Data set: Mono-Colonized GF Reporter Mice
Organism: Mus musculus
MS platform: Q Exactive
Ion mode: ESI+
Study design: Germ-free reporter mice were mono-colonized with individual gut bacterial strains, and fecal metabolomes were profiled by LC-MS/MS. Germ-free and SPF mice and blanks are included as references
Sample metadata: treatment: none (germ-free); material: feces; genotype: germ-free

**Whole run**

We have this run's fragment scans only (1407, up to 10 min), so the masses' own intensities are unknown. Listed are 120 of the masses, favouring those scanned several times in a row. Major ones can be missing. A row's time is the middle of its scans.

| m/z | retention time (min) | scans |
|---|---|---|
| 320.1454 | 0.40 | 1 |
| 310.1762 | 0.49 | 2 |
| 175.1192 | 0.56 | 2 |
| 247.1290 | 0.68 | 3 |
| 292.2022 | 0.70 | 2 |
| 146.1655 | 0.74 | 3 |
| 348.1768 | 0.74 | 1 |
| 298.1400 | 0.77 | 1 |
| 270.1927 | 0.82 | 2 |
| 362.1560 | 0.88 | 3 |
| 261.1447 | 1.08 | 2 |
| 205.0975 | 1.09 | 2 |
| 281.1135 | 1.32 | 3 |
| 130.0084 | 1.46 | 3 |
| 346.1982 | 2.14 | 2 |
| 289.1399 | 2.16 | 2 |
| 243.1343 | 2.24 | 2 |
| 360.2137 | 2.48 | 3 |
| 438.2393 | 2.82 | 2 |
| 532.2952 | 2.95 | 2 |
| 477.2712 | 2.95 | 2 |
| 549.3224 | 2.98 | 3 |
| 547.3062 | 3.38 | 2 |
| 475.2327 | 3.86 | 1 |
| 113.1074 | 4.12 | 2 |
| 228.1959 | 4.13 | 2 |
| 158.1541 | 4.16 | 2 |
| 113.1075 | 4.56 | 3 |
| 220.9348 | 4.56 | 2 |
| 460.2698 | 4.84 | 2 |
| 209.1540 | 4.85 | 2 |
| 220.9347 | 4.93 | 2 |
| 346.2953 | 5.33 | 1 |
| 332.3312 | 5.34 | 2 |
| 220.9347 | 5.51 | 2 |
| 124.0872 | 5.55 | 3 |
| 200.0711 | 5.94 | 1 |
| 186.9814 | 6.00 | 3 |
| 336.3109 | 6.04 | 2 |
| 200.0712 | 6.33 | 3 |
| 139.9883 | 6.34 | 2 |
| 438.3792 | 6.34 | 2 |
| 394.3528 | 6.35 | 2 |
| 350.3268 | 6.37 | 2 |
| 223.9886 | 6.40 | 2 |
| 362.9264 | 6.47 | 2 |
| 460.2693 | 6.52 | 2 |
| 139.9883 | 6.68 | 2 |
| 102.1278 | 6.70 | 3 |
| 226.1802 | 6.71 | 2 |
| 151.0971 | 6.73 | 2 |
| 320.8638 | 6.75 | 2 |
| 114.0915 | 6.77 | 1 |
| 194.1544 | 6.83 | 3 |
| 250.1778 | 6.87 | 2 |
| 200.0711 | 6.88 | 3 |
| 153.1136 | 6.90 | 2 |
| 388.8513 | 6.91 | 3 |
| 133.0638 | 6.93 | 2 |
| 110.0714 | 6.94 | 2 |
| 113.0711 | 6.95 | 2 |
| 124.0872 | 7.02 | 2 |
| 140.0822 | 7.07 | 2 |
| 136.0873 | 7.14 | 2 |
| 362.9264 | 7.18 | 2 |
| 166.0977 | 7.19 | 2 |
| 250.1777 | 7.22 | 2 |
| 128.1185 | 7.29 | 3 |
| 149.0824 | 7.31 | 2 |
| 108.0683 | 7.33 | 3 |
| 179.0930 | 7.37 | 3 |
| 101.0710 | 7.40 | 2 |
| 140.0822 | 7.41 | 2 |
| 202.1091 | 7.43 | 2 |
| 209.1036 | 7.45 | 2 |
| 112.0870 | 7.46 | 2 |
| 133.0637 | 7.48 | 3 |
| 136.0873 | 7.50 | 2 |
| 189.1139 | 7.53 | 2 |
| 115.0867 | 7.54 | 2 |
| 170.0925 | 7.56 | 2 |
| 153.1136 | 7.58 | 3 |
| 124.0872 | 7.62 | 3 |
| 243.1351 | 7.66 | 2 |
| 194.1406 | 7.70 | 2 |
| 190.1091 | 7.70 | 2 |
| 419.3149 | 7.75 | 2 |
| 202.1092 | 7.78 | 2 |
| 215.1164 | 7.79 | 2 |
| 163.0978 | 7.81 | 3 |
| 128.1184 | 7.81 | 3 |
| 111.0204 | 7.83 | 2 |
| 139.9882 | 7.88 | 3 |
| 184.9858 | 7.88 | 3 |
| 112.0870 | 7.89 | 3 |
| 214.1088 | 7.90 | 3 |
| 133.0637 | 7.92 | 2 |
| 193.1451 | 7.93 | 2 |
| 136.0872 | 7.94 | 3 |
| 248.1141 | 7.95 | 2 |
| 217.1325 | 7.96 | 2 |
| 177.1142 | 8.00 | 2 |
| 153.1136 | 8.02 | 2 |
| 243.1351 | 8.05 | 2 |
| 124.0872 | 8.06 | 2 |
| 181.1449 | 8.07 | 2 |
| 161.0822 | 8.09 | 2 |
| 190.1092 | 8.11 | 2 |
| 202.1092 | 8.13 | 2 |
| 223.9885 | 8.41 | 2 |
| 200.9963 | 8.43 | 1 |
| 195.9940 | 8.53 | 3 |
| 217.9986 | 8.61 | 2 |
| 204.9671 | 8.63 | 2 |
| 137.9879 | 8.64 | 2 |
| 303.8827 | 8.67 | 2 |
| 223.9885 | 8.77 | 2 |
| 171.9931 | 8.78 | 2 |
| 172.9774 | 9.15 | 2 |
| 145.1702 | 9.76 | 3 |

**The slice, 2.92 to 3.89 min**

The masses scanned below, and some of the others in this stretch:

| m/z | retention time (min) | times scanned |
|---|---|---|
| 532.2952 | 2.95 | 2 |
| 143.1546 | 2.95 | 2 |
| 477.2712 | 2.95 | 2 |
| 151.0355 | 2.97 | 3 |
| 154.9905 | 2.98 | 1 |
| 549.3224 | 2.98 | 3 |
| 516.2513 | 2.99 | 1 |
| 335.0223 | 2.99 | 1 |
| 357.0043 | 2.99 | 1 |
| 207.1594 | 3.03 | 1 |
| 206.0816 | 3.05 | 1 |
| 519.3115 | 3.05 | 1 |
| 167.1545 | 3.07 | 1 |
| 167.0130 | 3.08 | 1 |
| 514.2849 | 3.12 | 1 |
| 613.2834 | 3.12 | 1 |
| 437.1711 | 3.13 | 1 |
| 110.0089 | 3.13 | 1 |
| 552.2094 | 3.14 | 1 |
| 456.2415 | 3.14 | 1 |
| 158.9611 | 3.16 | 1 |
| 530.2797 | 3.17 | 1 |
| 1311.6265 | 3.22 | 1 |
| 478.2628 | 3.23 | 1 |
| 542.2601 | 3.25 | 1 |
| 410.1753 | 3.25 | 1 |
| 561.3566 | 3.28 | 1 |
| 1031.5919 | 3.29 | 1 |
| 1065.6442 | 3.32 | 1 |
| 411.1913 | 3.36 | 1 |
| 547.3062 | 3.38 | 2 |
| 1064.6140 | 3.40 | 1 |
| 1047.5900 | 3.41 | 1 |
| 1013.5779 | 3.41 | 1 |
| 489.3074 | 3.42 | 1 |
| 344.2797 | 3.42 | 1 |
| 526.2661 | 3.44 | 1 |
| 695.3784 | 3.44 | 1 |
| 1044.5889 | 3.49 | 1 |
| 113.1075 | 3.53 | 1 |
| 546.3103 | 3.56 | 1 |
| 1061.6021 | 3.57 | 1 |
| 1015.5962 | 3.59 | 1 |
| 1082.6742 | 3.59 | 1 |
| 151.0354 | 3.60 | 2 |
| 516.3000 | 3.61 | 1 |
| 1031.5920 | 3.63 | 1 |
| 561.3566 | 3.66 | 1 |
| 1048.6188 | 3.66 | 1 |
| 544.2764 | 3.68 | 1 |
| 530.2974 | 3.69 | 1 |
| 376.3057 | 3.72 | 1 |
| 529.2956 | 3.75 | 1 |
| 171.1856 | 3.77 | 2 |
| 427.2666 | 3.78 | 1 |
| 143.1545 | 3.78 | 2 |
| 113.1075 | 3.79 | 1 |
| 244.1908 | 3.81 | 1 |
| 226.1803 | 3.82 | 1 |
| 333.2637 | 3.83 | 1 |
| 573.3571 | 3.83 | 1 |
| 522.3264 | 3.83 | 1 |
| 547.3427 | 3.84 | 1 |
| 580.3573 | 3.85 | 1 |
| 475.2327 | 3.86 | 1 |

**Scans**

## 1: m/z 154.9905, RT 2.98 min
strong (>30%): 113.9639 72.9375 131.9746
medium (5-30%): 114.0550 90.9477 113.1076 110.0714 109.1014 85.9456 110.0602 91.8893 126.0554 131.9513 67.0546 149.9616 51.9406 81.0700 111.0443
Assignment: Reads as iron adduct ion (FeC4H7N2O+). This scan alone may not settle the call.

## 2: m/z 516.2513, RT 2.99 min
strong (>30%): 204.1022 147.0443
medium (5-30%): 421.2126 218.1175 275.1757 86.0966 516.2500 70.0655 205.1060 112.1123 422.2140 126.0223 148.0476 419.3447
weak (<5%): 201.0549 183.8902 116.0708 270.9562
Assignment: Low-mass fragments fit 112.1123 C7H14N+, 86.0966 C5H12N+, 70.0655 C4H8N+. No formula scored well. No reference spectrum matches.

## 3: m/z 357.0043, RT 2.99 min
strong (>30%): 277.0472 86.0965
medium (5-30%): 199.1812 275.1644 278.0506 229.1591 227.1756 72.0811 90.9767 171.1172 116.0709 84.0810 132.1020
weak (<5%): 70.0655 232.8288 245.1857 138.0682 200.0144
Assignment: Mass differences fit SO3 to 277.0472. Low-mass fragments fit 132.1020 C6H14NO2+, 116.0709 C5H10NO2+, 86.0965 C5H12N+, 84.0810 C5H10N+, 72.0811 C4H10N+. No formula scored well. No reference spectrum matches.

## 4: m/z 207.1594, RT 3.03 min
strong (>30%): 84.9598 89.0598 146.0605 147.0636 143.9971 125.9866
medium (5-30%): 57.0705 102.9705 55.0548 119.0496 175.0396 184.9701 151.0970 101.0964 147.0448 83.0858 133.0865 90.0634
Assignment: The ion is C10H23O4+. Much of the strong signal is not assigned to this ion.

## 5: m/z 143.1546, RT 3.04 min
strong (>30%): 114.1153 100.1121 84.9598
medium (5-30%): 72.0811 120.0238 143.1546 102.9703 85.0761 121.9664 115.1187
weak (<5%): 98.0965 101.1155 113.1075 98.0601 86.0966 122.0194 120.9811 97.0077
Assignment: C8H19N2+; most likely C8H18N2 as [M+H]+. No structure assigned.
Peaks:
143.1546: C8H19N2+ (precursor)
113.1075: C6H13N2+
100.1121: C6H14N+
98.0965: C6H12N+
85.0761: C4H9N2+
72.0811: C4H10N+

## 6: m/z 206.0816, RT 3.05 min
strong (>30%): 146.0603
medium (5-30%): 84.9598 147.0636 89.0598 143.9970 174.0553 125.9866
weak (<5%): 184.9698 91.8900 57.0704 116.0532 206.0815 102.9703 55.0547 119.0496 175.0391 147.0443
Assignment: Reads as calcium adduct ion (CaC5H16N3O3+).

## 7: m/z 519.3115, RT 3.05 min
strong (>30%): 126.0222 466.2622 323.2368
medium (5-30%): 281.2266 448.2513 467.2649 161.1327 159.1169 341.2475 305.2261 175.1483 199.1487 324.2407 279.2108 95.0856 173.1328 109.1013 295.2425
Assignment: C25H47N2O7S+; most likely C25H43NO7S as [M+NH4]+. No structure assigned. Class: Steroids and steroid derivatives.
Peaks:
466.2622: C25H40NO5S+
448.2513: C25H38NO4S+
341.2475: C23H33O2+
295.2425: C22H31+
281.2266: C21H29+
199.1487: C15H19+
175.1483: C13H19+
173.1328: C13H17+
161.1327: C12H17+
159.1169: C12H15+
126.0222: C2H8NO3S+
109.1013: C8H13+
95.0856: C7H11+
Ranked candidates for C25H43NO7S [M+NH4]+:
CC(CC(=O)NCCS(=O)(=O)O)C1CCC2C3C(O)C(O)C4CC(O)CCC4(C)C3CCC12C (in silico), p=0.10
CC(CC(=O)NCCS(=O)(=O)O)C1CCC2C3C(O)CC4CC(O)CCC4(C)C3CC(O)C12C, p=0.08
other, p=0.82

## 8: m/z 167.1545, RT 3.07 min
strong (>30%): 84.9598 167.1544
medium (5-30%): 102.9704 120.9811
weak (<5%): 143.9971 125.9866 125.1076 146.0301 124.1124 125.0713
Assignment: Tentative composition C10H19N2+. The call may need more than this one scan. Much of the strong signal is not assigned to this ion.

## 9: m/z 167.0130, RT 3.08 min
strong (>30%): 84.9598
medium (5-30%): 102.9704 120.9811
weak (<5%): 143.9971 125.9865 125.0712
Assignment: Likely inorganic or metal-containing ion.

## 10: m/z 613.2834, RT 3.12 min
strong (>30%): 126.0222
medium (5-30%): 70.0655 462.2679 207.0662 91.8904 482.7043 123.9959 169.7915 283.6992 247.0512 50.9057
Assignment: Tentative composition C26H49N2O10S2+.
Peaks:
207.0662: C11H11O4+
126.0222: C2H8NO3S+
70.0655: C4H8N+
Ranked candidates for C26H45NO10S2 [M+NH4]+:
3-Sulfocholyltaurine, CC(CCC(=O)NCCS(=O)(=O)O)C1CCC2C3C(O)CC4CC(OS(=O)(=O)O)CCC4(C)C3CC(O)C12C, p=0.13
other, p=0.87

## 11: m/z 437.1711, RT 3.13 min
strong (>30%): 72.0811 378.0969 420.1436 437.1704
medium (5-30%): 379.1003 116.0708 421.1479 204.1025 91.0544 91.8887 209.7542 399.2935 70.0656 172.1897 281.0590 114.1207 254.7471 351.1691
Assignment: Tentative composition C24H25N2O6+.
Peaks:
437.1704: C24H25N2O6+ (precursor)
420.1436: C24H22NO6+
378.0969: C21H16NO6+
204.1025: C12H14NO2+
116.0708: C5H10NO2+
91.0544: C7H7+
72.0811: C4H10N+
70.0656: C4H8N+

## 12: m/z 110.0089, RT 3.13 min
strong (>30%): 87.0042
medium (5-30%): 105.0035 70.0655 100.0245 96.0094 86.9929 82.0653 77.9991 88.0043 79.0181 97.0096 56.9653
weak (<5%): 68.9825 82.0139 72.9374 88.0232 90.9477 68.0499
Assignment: Reads as magnesium adduct ion (MgC3H4NO2+).

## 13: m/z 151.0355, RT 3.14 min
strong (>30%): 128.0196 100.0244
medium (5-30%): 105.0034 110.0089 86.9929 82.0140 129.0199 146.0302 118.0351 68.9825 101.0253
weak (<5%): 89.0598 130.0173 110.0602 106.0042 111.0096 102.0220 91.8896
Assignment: Reads as magnesium adduct ion (MgC5H7N2O2+).

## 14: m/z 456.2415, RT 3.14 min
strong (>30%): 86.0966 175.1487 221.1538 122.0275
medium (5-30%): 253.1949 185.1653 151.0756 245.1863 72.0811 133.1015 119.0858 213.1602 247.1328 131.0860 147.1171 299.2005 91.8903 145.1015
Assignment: Low-mass fragments fit 147.1171 C11H15+, 145.1015 C11H13+, 133.1015 C10H13+, 131.0860 C10H11+, 119.0858 C9H11+, 86.0966 C5H12N+, 72.0811 C4H10N+. No formula scored well. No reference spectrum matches.

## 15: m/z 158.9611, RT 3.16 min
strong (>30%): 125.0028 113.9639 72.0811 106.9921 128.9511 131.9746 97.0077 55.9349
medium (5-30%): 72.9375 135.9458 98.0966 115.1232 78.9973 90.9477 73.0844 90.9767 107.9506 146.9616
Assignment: Likely inorganic or metal-containing ion.

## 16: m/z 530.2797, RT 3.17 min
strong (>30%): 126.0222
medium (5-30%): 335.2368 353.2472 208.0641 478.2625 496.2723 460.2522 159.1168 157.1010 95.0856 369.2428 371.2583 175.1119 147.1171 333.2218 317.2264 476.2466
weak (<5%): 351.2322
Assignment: Tentative composition C26H44NO8S+. Class: Steroids and steroid derivatives.
Peaks:
476.2466: C26H38NO5S+
371.2583: C24H35O3+
369.2428: C24H33O3+
353.2472: C24H33O2+
351.2322: C24H31O2+
335.2368: C24H31O+
333.2218: C24H29O+
317.2264: C24H29+
208.0641: C7H14NO4S+
175.1119: C12H15O+
159.1168: C12H15+
157.1010: C12H13+
147.1171: C11H15+
126.0222: C2H8NO3S+
95.0856: C7H11+

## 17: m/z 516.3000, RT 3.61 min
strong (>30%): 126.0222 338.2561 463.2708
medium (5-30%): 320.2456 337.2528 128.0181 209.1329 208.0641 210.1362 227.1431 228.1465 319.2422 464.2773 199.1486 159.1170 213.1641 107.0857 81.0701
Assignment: Likely Taurocholic acid, CC(CCC(=O)NCCS(=O)(=O)O)C1CCC2C3C(O)CC4CC(O)CCC4(C)C3CC(O)C12C or a close isomer (C26H45NO7S, [M+H]+).
Peaks:
337.2528: C24H33O+
319.2422: C24H31+
227.1431: C16H19O+
213.1641: C16H21+
209.1329: C16H17+
208.0641: C7H14NO4S+
199.1486: C15H19+
159.1170: C12H15+
126.0222: C2H8NO3S+
107.0857: C8H11+
81.0701: C6H9+
Ranked candidates for C26H45NO7S [M+H]+:
Taurocholic acid, CC(CCC(=O)NCCS(=O)(=O)O)C1CCC2C3C(O)CC4CC(O)CCC4(C)C3CC(O)C12C, p=0.12
CC(CCC(=O)NCCS(=O)(=O)O)C1CCC2C3(O)CCC4CC(O)CCC4(C)C3CC(O)C12C, p=0.11
CC(CCC(=O)NCCS(=O)(=O)O)C1CCC2C3C(O)CC4CC(O)CCC4(C)C3C(O)CC12C, p=0.04
other, p=0.73

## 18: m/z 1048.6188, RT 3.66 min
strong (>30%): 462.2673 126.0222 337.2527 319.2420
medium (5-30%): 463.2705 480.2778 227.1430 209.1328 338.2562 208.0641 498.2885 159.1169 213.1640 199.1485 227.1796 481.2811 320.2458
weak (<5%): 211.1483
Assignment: Elutes with scan 17, and together they fit one molecule, C26H45NO7S, as [M+H]+ there and [2M+NH4]+ here. Likely Taurocholic acid, CC(CCC(=O)NCCS(=O)(=O)O)C1CCC2C3C(O)CC4CC(O)CCC4(C)C3CC(O)C12C or a close isomer (C26H45NO7S, [2M+NH4]+). Class: Steroids and steroid derivatives. This ion alone may not settle the call.
Peaks:
227.1796: C17H23+
227.1430: C16H19O+
213.1640: C16H21+
211.1483: C16H19+
208.0641: C7H14NO4S+
199.1485: C15H19+
159.1169: C12H15+
126.0222: C2H8NO3S+

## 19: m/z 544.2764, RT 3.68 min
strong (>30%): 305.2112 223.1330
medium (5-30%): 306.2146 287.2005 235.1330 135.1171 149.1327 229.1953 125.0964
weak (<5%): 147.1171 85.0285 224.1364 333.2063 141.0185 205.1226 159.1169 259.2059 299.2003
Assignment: Tentative composition C26H42NO11+.
Peaks:
305.2112: C19H29O3+
287.2005: C19H27O2+
235.1330: C14H19O3+
229.1953: C17H25+
223.1330: C13H19O3+
149.1327: C11H17+
147.1171: C11H15+
135.1171: C10H15+
125.0964: C8H13O+

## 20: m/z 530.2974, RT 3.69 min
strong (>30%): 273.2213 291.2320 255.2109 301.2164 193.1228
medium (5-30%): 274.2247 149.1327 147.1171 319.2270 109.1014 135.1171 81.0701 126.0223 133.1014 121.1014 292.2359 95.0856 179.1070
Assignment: Low-mass fragments fit 149.1327 C11H17+, 147.1171 C11H15+, 135.1171 C10H15+, 133.1014 C10H13+, 121.1014 C9H13+, 109.1014 C8H13+, 95.0856 C7H11+, 81.0701 C6H9+. No formula scored well. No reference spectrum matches.

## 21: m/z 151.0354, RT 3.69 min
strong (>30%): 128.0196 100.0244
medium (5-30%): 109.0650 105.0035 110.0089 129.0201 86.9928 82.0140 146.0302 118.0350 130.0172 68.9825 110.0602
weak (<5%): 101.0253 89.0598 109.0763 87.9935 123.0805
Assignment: Reads as magnesium adduct ion (MgC5H7N2O2+).

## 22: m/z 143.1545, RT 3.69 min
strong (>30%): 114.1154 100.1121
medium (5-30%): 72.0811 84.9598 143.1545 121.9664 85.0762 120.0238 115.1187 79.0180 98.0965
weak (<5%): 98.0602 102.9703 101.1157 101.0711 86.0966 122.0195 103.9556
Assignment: C8H19N2+; most likely C8H18N2 as [M+H]+. No structure assigned.
Peaks:
143.1545: C8H19N2+ (precursor)
100.1121: C6H14N+
98.0965: C6H12N+
85.0762: C4H9N2+
72.0811: C4H10N+

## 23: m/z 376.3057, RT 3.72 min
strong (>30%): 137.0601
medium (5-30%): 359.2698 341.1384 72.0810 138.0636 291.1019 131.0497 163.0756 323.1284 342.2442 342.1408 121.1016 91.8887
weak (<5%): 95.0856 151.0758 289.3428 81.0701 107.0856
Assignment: Tentative composition C20H42NO5+.
Peaks:
163.0756: C10H11O2+
151.0758: C9H11O2+
137.0601: C8H9O2+
131.0497: C9H7O+
121.1016: C9H13+
95.0856: C7H11+
72.0810: C4H10N+

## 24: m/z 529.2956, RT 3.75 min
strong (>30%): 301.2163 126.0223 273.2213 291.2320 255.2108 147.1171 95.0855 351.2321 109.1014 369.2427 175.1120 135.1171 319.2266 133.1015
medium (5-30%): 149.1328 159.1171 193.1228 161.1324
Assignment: Low-mass fragments fit 161.1324 C12H17+, 159.1171 C12H15+, 149.1328 C11H17+, 147.1171 C11H15+, 135.1171 C10H15+, 133.1015 C10H13+, 109.1014 C8H13+, 95.0855 C7H11+. Candidate ion formulas, none certain: C26H45N2O7S+, score 0.19. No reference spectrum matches.

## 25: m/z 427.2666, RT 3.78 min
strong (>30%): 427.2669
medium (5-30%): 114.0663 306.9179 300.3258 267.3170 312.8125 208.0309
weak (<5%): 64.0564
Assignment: The ion is C21H40NaO7+. This ion alone may not settle the call.

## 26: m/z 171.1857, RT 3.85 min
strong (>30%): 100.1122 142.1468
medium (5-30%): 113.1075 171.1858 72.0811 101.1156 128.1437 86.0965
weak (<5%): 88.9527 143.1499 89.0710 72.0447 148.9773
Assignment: C10H23N2+; most likely C10H22N2 as [M+H]+. No structure assigned.
Peaks:
171.1858: C10H23N2+ (precursor)
128.1437: C8H18N+
113.1075: C6H13N2+
100.1122: C6H14N+
86.0965: C5H12N+
72.0811: C4H10N+
Ranked candidates for C10H22N2 [M+H]+:
N,N,N',N'-tetraethylethene-1,2-diamine, CCN(C=CN(CC)CC)CC, p=0.17
other, p=0.83

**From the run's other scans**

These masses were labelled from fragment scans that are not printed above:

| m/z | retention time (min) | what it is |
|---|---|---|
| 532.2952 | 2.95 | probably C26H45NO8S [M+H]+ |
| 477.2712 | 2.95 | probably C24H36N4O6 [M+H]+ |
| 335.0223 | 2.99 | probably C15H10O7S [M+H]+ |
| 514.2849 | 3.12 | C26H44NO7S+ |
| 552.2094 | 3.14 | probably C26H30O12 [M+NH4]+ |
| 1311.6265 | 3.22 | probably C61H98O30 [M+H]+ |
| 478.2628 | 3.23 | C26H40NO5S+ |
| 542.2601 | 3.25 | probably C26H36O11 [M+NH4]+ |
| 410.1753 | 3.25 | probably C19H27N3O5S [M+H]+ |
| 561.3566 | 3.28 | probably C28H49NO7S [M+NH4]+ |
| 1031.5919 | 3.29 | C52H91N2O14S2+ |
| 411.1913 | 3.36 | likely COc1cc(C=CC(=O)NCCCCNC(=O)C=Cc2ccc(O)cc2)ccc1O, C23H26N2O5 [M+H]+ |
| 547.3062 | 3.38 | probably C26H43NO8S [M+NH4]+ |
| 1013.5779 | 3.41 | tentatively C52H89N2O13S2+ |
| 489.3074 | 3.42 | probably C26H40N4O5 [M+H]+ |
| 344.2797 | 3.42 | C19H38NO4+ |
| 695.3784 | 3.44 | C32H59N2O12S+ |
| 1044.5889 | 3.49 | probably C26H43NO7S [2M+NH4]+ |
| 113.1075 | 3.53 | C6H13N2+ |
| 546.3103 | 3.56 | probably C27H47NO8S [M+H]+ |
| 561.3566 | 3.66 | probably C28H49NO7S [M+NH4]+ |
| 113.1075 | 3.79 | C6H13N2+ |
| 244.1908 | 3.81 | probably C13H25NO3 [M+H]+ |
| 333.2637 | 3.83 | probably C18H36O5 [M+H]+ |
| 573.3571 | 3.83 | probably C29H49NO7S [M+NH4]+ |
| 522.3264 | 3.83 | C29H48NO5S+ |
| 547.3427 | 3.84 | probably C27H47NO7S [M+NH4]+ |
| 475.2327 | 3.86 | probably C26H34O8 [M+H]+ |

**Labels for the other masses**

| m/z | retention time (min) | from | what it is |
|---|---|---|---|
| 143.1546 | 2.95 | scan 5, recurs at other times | probably C8H18N2 [M+H]+ (perhaps background, or a peak's tail) |
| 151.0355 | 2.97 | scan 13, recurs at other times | probably a magnesium adduct ion (perhaps background, or a peak's tail) |
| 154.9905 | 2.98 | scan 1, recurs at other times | probably an iron adduct ion (perhaps background, or a peak's tail) |
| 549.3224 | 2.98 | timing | probably [M+NH4]+ of the molecule that gives 532.2952 (C26H45NO8S) |
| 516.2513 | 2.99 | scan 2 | unknown |
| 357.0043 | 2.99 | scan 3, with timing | probably [M+Na]+ of the molecule that gives 335.0223 (C15H10O7S) |
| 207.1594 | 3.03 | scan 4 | probably C10H23O4+ (the spectrum may be mixed) |
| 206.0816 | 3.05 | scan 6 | probably a calcium adduct ion |
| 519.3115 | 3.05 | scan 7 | probably C25H43NO7S [M+NH4]+ |
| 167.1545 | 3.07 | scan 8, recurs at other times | tentatively C10H19N2+ (the spectrum may be mixed) (perhaps background, or a peak's tail) |
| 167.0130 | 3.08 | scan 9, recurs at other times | probably an inorganic or metal-containing ion (perhaps background, or a peak's tail) |
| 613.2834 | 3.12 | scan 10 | tentatively C26H49N2O10S2+ |
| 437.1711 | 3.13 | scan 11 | tentatively C24H25N2O6+ |
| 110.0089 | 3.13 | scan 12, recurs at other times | probably a magnesium adduct ion (perhaps background, or a peak's tail) |
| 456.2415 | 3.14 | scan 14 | unknown |
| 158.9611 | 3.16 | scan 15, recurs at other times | probably an inorganic or metal-containing ion (perhaps background, or a peak's tail) |
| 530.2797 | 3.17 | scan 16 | tentatively C26H44NO8S+ |
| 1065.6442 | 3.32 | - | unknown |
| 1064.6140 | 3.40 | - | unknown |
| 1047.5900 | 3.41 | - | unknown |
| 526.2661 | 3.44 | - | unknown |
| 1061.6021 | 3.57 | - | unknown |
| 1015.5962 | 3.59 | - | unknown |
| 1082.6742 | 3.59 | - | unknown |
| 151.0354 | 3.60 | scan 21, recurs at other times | probably a magnesium adduct ion (perhaps background, or a peak's tail) |
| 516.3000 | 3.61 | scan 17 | likely Taurocholic acid or an isomer, C26H45NO7S [M+H]+ |
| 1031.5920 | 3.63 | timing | probably [2M+H]+ of the molecule that gives 516.3000 (likely Taurocholic acid or an isomer) |
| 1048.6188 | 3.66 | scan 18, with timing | probably [2M+NH4]+ of the molecule that gives 516.3000 (likely Taurocholic acid or an isomer) |
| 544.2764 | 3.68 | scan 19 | tentatively C26H42NO11+ |
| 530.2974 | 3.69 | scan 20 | unknown |
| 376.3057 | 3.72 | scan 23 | tentatively C20H42NO5+ |
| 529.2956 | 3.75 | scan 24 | unknown |
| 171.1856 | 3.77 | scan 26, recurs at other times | probably C10H22N2 [M+H]+ (perhaps background, or a peak's tail) |
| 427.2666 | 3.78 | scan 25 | probably C21H40NaO7+ |
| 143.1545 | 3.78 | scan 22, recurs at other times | probably C8H18N2 [M+H]+ (perhaps background, or a peak's tail) |
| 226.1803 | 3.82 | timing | probably [M+H-H2O]+ of the molecule that gives 244.1908 (C13H25NO3) |
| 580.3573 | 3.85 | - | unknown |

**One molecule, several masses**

- At 2.95 min, 2 masses probably come from one molecule, C26H45NO8S: 532.2952 [M+H]+ and 549.3224 [M+NH4]+.
- At 2.99 min, 2 masses probably come from one molecule, C15H10O7S: 335.0223 [M+H]+ and 357.0043 [M+Na]+.
- At 3.61 min, 3 masses probably come from one molecule, likely Taurocholic acid or an isomer (C26H45NO7S): 516.3000 [M+H]+, 1031.5920 [2M+H]+ and 1048.6188 [2M+NH4]+.
- At 3.81 min, 2 masses probably come from one molecule, C13H25NO3: 244.1908 [M+H]+ and 226.1803 [M+H-H2O]+.